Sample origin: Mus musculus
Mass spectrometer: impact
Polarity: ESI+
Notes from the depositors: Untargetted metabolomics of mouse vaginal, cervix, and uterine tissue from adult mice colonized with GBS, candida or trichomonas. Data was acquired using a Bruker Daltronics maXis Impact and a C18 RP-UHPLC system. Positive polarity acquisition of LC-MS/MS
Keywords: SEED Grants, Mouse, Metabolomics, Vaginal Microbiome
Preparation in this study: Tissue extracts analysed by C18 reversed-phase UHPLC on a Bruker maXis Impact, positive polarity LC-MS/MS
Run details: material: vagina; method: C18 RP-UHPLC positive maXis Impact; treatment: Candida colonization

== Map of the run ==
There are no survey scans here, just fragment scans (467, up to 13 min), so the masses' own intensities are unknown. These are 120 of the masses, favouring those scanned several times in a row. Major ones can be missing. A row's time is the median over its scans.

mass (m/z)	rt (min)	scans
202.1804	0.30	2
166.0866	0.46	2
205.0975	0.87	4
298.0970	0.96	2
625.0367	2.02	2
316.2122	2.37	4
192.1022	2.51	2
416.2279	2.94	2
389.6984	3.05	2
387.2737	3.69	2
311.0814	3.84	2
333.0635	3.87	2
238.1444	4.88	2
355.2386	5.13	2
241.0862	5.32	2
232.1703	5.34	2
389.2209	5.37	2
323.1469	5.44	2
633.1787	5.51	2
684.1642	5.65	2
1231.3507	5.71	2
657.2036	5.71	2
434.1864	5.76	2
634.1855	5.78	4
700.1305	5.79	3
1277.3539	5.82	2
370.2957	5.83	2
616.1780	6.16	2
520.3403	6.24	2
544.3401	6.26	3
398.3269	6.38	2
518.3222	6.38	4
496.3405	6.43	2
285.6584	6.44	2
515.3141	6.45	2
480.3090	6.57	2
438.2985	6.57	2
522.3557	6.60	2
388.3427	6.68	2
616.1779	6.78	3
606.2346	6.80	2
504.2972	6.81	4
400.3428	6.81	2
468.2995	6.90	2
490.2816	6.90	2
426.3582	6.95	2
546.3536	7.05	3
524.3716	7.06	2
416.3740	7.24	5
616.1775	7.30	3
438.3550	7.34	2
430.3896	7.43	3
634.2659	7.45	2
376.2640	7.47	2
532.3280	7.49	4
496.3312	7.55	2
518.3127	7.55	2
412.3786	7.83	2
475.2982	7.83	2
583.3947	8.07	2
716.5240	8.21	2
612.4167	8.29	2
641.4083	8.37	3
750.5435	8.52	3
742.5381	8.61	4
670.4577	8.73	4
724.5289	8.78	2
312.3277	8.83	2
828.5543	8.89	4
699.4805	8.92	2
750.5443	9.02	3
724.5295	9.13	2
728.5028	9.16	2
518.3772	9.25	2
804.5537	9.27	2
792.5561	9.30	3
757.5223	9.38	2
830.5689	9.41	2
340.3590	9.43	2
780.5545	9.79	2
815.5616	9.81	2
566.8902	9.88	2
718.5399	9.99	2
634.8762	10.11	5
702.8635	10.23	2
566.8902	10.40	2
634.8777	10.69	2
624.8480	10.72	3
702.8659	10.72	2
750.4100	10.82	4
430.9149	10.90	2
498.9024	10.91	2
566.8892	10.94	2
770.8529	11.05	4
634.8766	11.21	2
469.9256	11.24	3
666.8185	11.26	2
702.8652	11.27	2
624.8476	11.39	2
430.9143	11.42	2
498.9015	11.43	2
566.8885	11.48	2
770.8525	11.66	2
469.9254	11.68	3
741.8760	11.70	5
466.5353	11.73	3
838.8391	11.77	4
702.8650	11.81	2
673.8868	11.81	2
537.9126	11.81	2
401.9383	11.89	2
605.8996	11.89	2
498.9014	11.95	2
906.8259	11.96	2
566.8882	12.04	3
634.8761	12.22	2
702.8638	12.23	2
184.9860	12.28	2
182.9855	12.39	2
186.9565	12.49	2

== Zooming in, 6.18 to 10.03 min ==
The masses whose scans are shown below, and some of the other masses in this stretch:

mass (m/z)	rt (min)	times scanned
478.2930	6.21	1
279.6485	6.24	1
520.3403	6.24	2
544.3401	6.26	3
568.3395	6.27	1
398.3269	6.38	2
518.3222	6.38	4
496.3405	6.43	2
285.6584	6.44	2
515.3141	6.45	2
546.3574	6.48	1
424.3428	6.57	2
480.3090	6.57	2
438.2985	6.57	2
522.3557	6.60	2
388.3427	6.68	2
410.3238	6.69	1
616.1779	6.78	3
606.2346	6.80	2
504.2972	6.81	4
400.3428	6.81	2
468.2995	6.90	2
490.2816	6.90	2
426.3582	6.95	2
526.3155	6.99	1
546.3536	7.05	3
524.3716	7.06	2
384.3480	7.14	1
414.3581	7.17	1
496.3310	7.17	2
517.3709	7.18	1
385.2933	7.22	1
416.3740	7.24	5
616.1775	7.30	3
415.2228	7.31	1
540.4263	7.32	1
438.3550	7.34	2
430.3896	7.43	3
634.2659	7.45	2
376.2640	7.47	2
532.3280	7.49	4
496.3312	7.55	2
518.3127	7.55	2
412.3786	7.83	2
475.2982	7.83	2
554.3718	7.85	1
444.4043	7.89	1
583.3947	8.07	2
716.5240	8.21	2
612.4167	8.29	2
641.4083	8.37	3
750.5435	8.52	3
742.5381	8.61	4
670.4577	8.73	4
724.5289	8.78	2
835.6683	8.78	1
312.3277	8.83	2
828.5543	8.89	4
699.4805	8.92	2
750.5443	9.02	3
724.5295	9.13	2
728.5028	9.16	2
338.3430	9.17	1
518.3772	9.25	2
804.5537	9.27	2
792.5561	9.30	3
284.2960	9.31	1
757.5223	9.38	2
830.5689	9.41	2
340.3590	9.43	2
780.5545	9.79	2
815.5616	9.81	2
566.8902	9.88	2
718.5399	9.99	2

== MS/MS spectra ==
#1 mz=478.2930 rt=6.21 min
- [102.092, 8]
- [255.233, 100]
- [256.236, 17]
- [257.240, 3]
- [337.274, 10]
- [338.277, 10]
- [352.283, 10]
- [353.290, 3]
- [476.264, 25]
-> Tentative composition C23H45NO7P+. Class: Glycerophospholipids.
Annotated peaks:
- 337.274: C21H37O3+
- 255.233: C16H31O2+
- 102.092: C5H12NO+

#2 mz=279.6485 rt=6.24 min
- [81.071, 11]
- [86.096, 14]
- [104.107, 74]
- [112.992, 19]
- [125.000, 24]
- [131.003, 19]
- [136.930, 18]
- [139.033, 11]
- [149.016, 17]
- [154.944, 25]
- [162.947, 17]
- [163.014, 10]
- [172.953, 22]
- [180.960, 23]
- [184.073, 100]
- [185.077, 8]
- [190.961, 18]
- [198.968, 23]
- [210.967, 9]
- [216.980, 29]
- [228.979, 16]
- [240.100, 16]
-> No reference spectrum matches. No formula scored well.

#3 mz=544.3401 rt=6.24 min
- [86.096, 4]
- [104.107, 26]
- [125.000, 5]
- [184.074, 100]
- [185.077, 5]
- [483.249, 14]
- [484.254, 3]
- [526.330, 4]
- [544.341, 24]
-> Probably LPC 20:4, C28H50NO7P, as [M+H]+.
Annotated peaks:
- 544.341: C28H51NO7P+ (precursor)
- 526.330: C28H49NO6P+
- 184.074: C5H15NO4P+
- 125.000: C2H6O4P+
- 104.107: C5H14NO+
- 86.096: C5H12N+

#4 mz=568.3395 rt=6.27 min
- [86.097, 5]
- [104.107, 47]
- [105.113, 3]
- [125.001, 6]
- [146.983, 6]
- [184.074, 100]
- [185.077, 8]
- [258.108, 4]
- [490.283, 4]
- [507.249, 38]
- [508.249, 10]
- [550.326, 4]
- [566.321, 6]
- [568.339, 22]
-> Probably LPC 22:6, C30H50NO7P, as [M+H]+. A better scan would help confirm this.
Annotated peaks:
- 568.339: C30H51NO7P+ (precursor)
- 184.074: C5H15NO4P+
- 104.107: C5H14NO+
- 86.097: C5H12N+

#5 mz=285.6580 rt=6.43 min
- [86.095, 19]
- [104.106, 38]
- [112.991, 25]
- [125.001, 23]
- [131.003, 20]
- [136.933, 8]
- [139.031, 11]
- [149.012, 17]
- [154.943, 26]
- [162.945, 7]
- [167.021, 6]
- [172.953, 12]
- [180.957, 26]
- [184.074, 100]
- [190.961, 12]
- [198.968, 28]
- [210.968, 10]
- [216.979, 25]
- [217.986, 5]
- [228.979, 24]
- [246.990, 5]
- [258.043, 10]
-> Reads as inorganic or metal-containing ion. A better scan would help confirm this.

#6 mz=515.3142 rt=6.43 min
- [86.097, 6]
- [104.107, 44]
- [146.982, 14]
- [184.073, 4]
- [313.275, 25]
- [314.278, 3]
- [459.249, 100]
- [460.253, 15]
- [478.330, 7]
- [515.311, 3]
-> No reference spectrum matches. No formula scored well. Small ions: 104.107 C5H14NO+, 86.097 C5H12N+. Commonly read as 104.107 (choline), though other structures fit.

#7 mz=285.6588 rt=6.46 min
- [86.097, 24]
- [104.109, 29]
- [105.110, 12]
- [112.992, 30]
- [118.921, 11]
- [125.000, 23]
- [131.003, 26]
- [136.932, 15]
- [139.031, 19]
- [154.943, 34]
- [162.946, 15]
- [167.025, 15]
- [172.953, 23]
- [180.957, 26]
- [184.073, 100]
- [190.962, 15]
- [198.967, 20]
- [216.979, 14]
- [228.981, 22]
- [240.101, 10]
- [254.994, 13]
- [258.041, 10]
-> Reads as inorganic or metal-containing ion. A better scan would help confirm this.

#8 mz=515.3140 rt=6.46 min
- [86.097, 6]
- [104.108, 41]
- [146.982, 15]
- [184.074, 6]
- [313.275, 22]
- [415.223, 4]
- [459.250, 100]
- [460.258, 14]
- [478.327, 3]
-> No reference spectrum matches. No formula scored well. Small ions: 104.108 C5H14NO+, 86.097 C5H12N+. Commonly read as 104.108 (choline), though other structures fit.

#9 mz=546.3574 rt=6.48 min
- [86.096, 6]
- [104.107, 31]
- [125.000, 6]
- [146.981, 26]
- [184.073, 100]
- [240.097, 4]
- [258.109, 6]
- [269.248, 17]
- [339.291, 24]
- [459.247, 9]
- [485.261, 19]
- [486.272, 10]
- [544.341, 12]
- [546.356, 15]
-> Likely formula C28H52NO7P ([M+H]+, ion C28H53NO7P+). Class: Glycerophospholipids.
Annotated peaks:
- 546.356: C28H53NO7P+ (precursor)
- 269.248: C17H33O2+
- 184.073: C5H15NO4P+
- 125.000: C2H6O4P+
- 104.107: C5H14NO+
- 86.096: C5H12N+

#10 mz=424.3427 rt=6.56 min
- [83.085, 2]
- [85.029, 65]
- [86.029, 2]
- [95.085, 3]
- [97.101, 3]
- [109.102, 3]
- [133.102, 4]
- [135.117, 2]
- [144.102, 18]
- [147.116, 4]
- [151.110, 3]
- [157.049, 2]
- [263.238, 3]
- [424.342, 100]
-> Lipid CAR 18:2 (C25H46NO4, [M]+); chains and positions are not fixed.
Annotated peaks:
- 424.342: C25H46NO4+ (precursor)
- 147.116: C11H15+
- 144.102: C7H14NO2+
- 133.102: C10H13+
- 97.101: C7H13+
- 85.029: C4H5O2+

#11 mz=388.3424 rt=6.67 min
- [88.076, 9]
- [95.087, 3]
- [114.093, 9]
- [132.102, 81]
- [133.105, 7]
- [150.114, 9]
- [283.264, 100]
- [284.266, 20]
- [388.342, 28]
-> [M+H]+ of C22H45NO4; probably 2-[bis(2-hydroxyethyl)amino]ethyl hexadecanoate, CCCCCCCCCCCCCCCC(=O)OCCN(CCO)CCO or a near isomer. Class: Fatty Acyls.
Annotated peaks:
- 388.342: C22H46NO4+ (precursor)
- 283.264: C18H35O2+
- 150.114: C6H16NO3+
- 132.102: C6H14NO2+
- 88.076: C4H10NO+

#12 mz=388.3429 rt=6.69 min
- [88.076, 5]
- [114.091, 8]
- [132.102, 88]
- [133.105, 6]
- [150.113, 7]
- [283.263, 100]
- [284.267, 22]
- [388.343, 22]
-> [M+H]+ of C22H45NO4; probably 2-[bis(2-hydroxyethyl)amino]ethyl hexadecanoate, CCCCCCCCCCCCCCCC(=O)OCCN(CCO)CCO or a near isomer. Class: Fatty Acyls.
Annotated peaks:
- 388.343: C22H46NO4+ (precursor)
- 283.263: C18H35O2+
- 150.113: C6H16NO3+
- 132.102: C6H14NO2+
- 114.091: C6H12NO+
- 88.076: C4H10NO+

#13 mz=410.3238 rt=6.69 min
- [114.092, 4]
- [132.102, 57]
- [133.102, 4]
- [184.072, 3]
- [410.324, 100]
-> Comes out with scan 11, and together they fit one molecule, C22H45NO4, as [M+H]+ there and [M+Na]+ here. That would make the ion C22H45NNaO4+.
Annotated peaks:
- 410.324: C22H45NNaO4+ (precursor)
- 132.102: C6H14NO2+
- 114.092: C6H12NO+
Possible structures for C22H45NO4 [M+Na]+ (probability):
- 2-[bis(2-hydroxyethyl)amino]ethyl hexadecanoate, CCCCCCCCCCCCCCCC(=O)OCCN(CCO)CCO (0.46)
- none of these (0.54)

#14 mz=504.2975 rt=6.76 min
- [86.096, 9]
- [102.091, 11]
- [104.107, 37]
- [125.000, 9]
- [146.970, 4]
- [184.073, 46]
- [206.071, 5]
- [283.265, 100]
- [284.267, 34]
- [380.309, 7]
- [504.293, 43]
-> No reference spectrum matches. No formula scored well. Small ions: 104.107 C5H14NO+, 86.096 C5H12N+. Commonly read as 104.107 (choline), though other structures fit.

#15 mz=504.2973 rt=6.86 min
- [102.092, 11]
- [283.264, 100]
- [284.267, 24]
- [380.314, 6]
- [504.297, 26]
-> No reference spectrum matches. Tentative formulas, best first: C23H47NNaO7S+, score 0.13. Small ions: 102.092 C5H12NO+.

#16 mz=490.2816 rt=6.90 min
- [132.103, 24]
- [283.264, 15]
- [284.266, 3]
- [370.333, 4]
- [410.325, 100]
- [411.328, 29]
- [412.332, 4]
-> Likely formula C22H45NO7S ([M+Na]+, ion C22H45NNaO7S+).
Annotated peaks:
- 410.325: C22H45NNaO4+
- 283.264: C18H35O2+
- 132.103: C6H14NO2+
Possible structures for C22H45NO7S [M+Na]+ (probability):
- CCCCCCCCCCCCCCCC(=O)OCCN(CCO)CCOS(=O)(=O)O (in silico) (0.20)
- none of these (0.80)

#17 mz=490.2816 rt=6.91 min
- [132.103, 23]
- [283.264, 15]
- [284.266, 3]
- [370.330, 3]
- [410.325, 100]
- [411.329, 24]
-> Likely formula C22H45NO7S ([M+Na]+, ion C22H45NNaO7S+).
Annotated peaks:
- 410.325: C22H45NNaO4+
- 283.264: C18H35O2+
- 132.103: C6H14NO2+
Possible structures for C22H45NO7S [M+Na]+ (probability):
- CCCCCCCCCCCCCCCC(=O)OCCN(CCO)CCOS(=O)(=O)O (in silico) (0.20)
- none of these (0.80)

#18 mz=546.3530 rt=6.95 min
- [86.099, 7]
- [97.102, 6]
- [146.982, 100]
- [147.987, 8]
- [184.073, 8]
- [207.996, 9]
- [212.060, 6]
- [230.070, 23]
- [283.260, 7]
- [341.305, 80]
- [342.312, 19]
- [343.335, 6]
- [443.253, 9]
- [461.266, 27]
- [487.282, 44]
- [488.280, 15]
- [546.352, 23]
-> Probably LPC 18:0, C26H54NO7P, as [M+Na]+.
Annotated peaks:
- 546.352: C26H54NNaO7P+ (precursor)
- 487.282: C23H45NaO7P+
- 461.266: C21H43NaO7P+
- 443.253: C21H41NaO6P+
- 341.305: C21H41O3+
- 146.982: C2H5NaO4P+
- 97.102: C7H13+

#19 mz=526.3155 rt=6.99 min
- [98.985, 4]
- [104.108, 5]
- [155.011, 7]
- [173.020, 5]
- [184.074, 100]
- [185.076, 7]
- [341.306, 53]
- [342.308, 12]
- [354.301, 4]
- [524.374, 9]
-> Tentatively the lipid LPS 18:0 (C24H48NO9P, [M+H]+).
Annotated peaks:
- 354.301: C21H40NO3+
- 341.306: C21H41O3+
- 184.074: C5H15NO4P+
- 155.011: C3H8O5P+
- 104.108: C5H14NO+

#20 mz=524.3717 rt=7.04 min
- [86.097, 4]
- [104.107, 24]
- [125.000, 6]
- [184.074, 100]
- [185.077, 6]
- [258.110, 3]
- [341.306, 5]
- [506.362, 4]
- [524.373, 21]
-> Appears at about the same time as scan 18, and together they fit one molecule, C26H54NO7P, as [M+Na]+ there and [M+H]+ here. Fragments are those of a lysophosphatidylcholine. Mass fits LPC 18:0, C26H54NO7P, as [M+H]+. Branching and the place of the chain on the backbone are not determined.
Annotated peaks:
- 524.373: C26H55NO7P+ (precursor)
- 506.362: C26H53NO6P+
- 341.306: C21H41O3+
- 184.074: C5H15NO4P+
- 125.000: C2H6O4P+
- 104.107: C5H14NO+
- 86.097: C5H12N+

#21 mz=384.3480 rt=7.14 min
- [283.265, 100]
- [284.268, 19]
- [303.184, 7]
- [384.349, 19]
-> Tentative composition C23H46NO3+.
Annotated peaks:
- 384.349: C23H46NO3+ (precursor)
- 283.265: C18H35O2+

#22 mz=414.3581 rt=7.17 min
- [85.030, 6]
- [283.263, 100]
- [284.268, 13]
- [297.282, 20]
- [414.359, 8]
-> Ion formula C24H48NO4+; adduct and structure open. Class: Fatty Acyls.
Annotated peaks:
- 414.359: C24H48NO4+ (precursor)
- 283.263: C18H35O2+

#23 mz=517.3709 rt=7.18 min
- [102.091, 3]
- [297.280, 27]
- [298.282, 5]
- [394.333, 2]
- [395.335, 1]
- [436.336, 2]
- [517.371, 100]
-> Tentative composition C26H54NaO8+. Another ion of the same compound would help confirm this.
Annotated peaks:
- 517.371: C26H54NaO8+ (precursor)
- 297.280: C19H37O2+

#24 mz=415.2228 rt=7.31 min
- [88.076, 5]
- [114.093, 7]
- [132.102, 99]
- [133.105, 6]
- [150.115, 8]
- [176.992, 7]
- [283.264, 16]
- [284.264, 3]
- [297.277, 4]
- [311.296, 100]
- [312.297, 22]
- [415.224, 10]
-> Tentative composition C19H37NaO6P+. Another ion of the same compound would help confirm this. Much of the strong signal is not assigned to this ion.

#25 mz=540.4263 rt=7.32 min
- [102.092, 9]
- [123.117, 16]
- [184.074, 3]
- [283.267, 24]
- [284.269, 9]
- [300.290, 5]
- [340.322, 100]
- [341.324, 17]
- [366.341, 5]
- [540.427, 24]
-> Likely formula C31H57NO6 ([M+H]+, ion C31H58NO6+). Class: Fatty Acyls.
Annotated peaks:
- 540.427: C31H58NO6+ (precursor)
- 340.322: C21H42NO2+
- 300.290: C18H38NO2+
- 123.117: C9H15+
- 102.092: C5H12NO+
Possible structures for C31H57NO6 [M+H]+ (probability):
- CCCCCCCCCCCCCCCC(=O)OCCN1C(C)(C)CC(OC(=O)CCC(=O)O)CC1(C)C (in silico) (0.23)
- none of these (0.77)

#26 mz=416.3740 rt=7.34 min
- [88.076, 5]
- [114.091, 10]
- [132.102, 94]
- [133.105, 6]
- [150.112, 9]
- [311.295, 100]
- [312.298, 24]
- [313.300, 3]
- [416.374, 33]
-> Ion formula C24H50NO4+; adduct and structure open.
Annotated peaks:
- 416.374: C24H50NO4+ (precursor)
- 311.295: C20H39O2+
- 150.112: C6H16NO3+
- 132.102: C6H14NO2+
- 114.091: C6H12NO+
- 88.076: C4H10NO+

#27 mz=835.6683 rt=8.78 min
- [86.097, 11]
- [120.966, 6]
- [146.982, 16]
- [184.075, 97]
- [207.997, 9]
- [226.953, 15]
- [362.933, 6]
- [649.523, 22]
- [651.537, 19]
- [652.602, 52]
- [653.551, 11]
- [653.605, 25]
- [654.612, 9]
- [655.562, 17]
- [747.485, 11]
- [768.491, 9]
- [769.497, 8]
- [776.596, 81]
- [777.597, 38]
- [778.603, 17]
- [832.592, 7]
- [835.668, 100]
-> Ion formula C47H93N2NaO6P+; adduct and structure open.
Annotated peaks:
- 835.668: C47H93N2NaO6P+ (precursor)
- 776.596: C44H84NNaO6P+
- 651.537: C39H74NO4P+•
- 146.982: C2H5NaO4P+
- 86.097: C5H12N+

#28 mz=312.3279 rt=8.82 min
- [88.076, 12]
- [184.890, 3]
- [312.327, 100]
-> Ion formula C20H42NO+; adduct and structure open.
Annotated peaks:
- 312.327: C20H42NO+ (precursor)
- 88.076: C4H10NO+

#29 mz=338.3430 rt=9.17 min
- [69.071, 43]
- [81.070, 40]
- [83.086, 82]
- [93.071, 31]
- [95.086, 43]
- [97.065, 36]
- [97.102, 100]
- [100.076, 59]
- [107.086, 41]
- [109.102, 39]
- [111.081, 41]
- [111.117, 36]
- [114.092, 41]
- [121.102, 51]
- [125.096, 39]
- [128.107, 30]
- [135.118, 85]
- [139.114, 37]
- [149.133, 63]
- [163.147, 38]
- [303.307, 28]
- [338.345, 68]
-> Lipid FA 22:1 amide (C22H43NO, [M+H]+), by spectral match.
Annotated peaks:
- 338.345: C22H44NO+ (precursor)
- 163.147: C12H19+
- 149.133: C11H17+
- 135.118: C10H15+
- 128.107: C7H14NO+
- 125.096: C8H13O+
- 121.102: C9H13+
- 114.092: C6H12NO+
- 111.117: C8H15+
- 111.081: C7H11O+
- 109.102: C8H13+
- 107.086: C8H11+
- 100.076: C5H10NO+
- 97.102: C7H13+
- 97.065: C6H9O+
- 95.086: C7H11+
- 93.071: C7H9+
- 83.086: C6H11+
- 81.070: C6H9+
- 69.071: C5H9+

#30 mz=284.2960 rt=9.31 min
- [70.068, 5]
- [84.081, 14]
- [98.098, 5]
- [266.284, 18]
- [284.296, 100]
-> Likely formula C18H37NO ([M+H]+, ion C18H38NO+).
Annotated peaks:
- 284.296: C18H38NO+ (precursor)
- 266.284: C18H36N+
- 84.081: C5H10N+

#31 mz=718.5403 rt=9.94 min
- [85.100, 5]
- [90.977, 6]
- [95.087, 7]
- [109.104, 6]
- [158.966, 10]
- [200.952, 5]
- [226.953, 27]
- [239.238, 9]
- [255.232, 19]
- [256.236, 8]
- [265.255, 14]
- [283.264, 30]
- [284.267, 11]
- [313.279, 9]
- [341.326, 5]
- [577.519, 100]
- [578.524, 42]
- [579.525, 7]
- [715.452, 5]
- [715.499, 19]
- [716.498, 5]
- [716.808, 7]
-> [M+H]+ of PE 34:1, C39H76NO8P (rule-based lipid annotation).
Annotated peaks:
- 577.519: C37H69O4+
- 283.264: C18H35O2+
- 255.232: C16H31O2+
- 95.087: C7H11+
- 85.100: C6H13+

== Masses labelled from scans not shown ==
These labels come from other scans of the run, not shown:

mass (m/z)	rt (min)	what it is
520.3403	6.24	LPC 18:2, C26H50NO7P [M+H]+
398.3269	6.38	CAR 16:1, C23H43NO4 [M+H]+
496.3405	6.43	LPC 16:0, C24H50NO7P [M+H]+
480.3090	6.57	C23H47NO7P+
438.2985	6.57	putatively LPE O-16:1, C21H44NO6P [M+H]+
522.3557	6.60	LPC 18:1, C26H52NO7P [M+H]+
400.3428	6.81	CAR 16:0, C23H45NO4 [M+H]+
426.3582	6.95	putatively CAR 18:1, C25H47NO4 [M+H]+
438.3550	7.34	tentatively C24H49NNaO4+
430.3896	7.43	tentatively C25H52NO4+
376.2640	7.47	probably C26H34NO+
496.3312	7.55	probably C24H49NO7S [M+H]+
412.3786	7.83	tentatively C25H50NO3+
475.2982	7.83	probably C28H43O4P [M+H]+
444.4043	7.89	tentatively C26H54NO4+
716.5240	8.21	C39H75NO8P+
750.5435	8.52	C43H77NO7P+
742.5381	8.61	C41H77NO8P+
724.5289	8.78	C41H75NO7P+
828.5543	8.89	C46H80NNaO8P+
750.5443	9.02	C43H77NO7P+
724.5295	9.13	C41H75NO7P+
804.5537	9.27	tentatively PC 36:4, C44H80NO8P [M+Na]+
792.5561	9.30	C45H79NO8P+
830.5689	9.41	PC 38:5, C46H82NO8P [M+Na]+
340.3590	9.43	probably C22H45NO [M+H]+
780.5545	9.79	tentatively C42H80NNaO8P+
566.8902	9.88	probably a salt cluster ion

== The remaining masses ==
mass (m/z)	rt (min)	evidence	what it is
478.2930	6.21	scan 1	tentatively C23H45NO7P+
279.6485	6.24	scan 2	unlabelled
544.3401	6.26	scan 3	likely LPC 20:4, C28H50NO7P [M+H]+
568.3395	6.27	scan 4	likely LPC 22:6, C30H50NO7P [M+H]+
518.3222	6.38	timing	probably [M+Na]+ of the molecule that gives 496.3405 (LPC 16:0)
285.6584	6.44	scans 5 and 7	probably an inorganic or metal-containing ion
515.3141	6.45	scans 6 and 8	unlabelled
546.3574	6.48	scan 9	probably C28H52NO7P [M+H]+
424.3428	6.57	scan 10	CAR 18:2, C25H46NO4 [M]+
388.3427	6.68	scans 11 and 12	likely 2-[bis(2-hydroxyethyl)amino]ethyl hexadecanoate or an isomer, C22H45NO4 [M+H]+, usually a lab contaminant
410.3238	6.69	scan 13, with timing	probably [M+Na]+ of the molecule that gives 388.3427 (C22H45NO4), usually a lab contaminant
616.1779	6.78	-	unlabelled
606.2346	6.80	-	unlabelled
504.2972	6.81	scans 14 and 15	unlabelled
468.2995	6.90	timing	probably [M+H]+ of the molecule that gives 490.2816 (C22H45NO7S)
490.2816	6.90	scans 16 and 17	probably C22H45NO7S [M+Na]+
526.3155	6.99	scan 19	tentatively LPS 18:0, C24H48NO9P [M+H]+
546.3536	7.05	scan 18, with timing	probably [M+Na]+ of the molecule that gives 524.3716 (LPC 18:0)
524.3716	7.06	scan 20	LPC 18:0, C26H54NO7P [M+H]+
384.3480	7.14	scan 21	tentatively C23H46NO3+
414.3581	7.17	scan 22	C24H48NO4+
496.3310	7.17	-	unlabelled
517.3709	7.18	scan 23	tentatively C26H54NaO8+
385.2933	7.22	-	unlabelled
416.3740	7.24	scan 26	C24H50NO4+
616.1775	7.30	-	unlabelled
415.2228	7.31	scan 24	tentatively C19H37NaO6P+ (the spectrum may be mixed)
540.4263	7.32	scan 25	probably C31H57NO6 [M+H]+
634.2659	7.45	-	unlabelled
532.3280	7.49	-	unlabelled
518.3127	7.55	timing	probably [M+Na]+ of the molecule that gives 496.3312 (C24H49NO7S)
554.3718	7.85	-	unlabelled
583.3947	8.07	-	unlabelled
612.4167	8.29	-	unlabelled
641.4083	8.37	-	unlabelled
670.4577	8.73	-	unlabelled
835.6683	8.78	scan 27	C47H93N2NaO6P+
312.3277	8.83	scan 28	C20H42NO+
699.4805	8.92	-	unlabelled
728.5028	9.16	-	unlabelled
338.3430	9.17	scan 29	putatively FA 22:1 amide, C22H43NO [M+H]+, usually a lab contaminant
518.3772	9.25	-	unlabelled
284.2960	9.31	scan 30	probably C18H37NO [M+H]+
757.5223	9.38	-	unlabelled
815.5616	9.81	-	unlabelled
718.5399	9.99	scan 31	PE 34:1, C39H76NO8P [M+H]+

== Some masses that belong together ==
- At 6.43 min, 2 masses probably come from one molecule, LPC 16:0 (C24H50NO7P): 496.3405 [M+H]+ and 518.3222 [M+Na]+.
- At 6.68 min, 2 masses probably come from one molecule, likely 2-[bis(2-hydroxyethyl)amino]ethyl hexadecanoate or an isomer (C22H45NO4), usually a lab contaminant: 388.3427 [M+H]+ and 410.3238 [M+Na]+.
- At 6.90 min, 2 masses probably come from one molecule, C22H45NO7S: 490.2816 [M+Na]+ and 468.2995 [M+H]+.
- At 7.06 min, 2 masses probably come from one molecule, LPC 18:0 (C26H54NO7P): 524.3716 [M+H]+ and 546.3536 [M+Na]+.
- At 7.55 min, 2 masses probably come from one molecule, C24H49NO7S: 496.3312 [M+H]+ and 518.3127 [M+Na]+.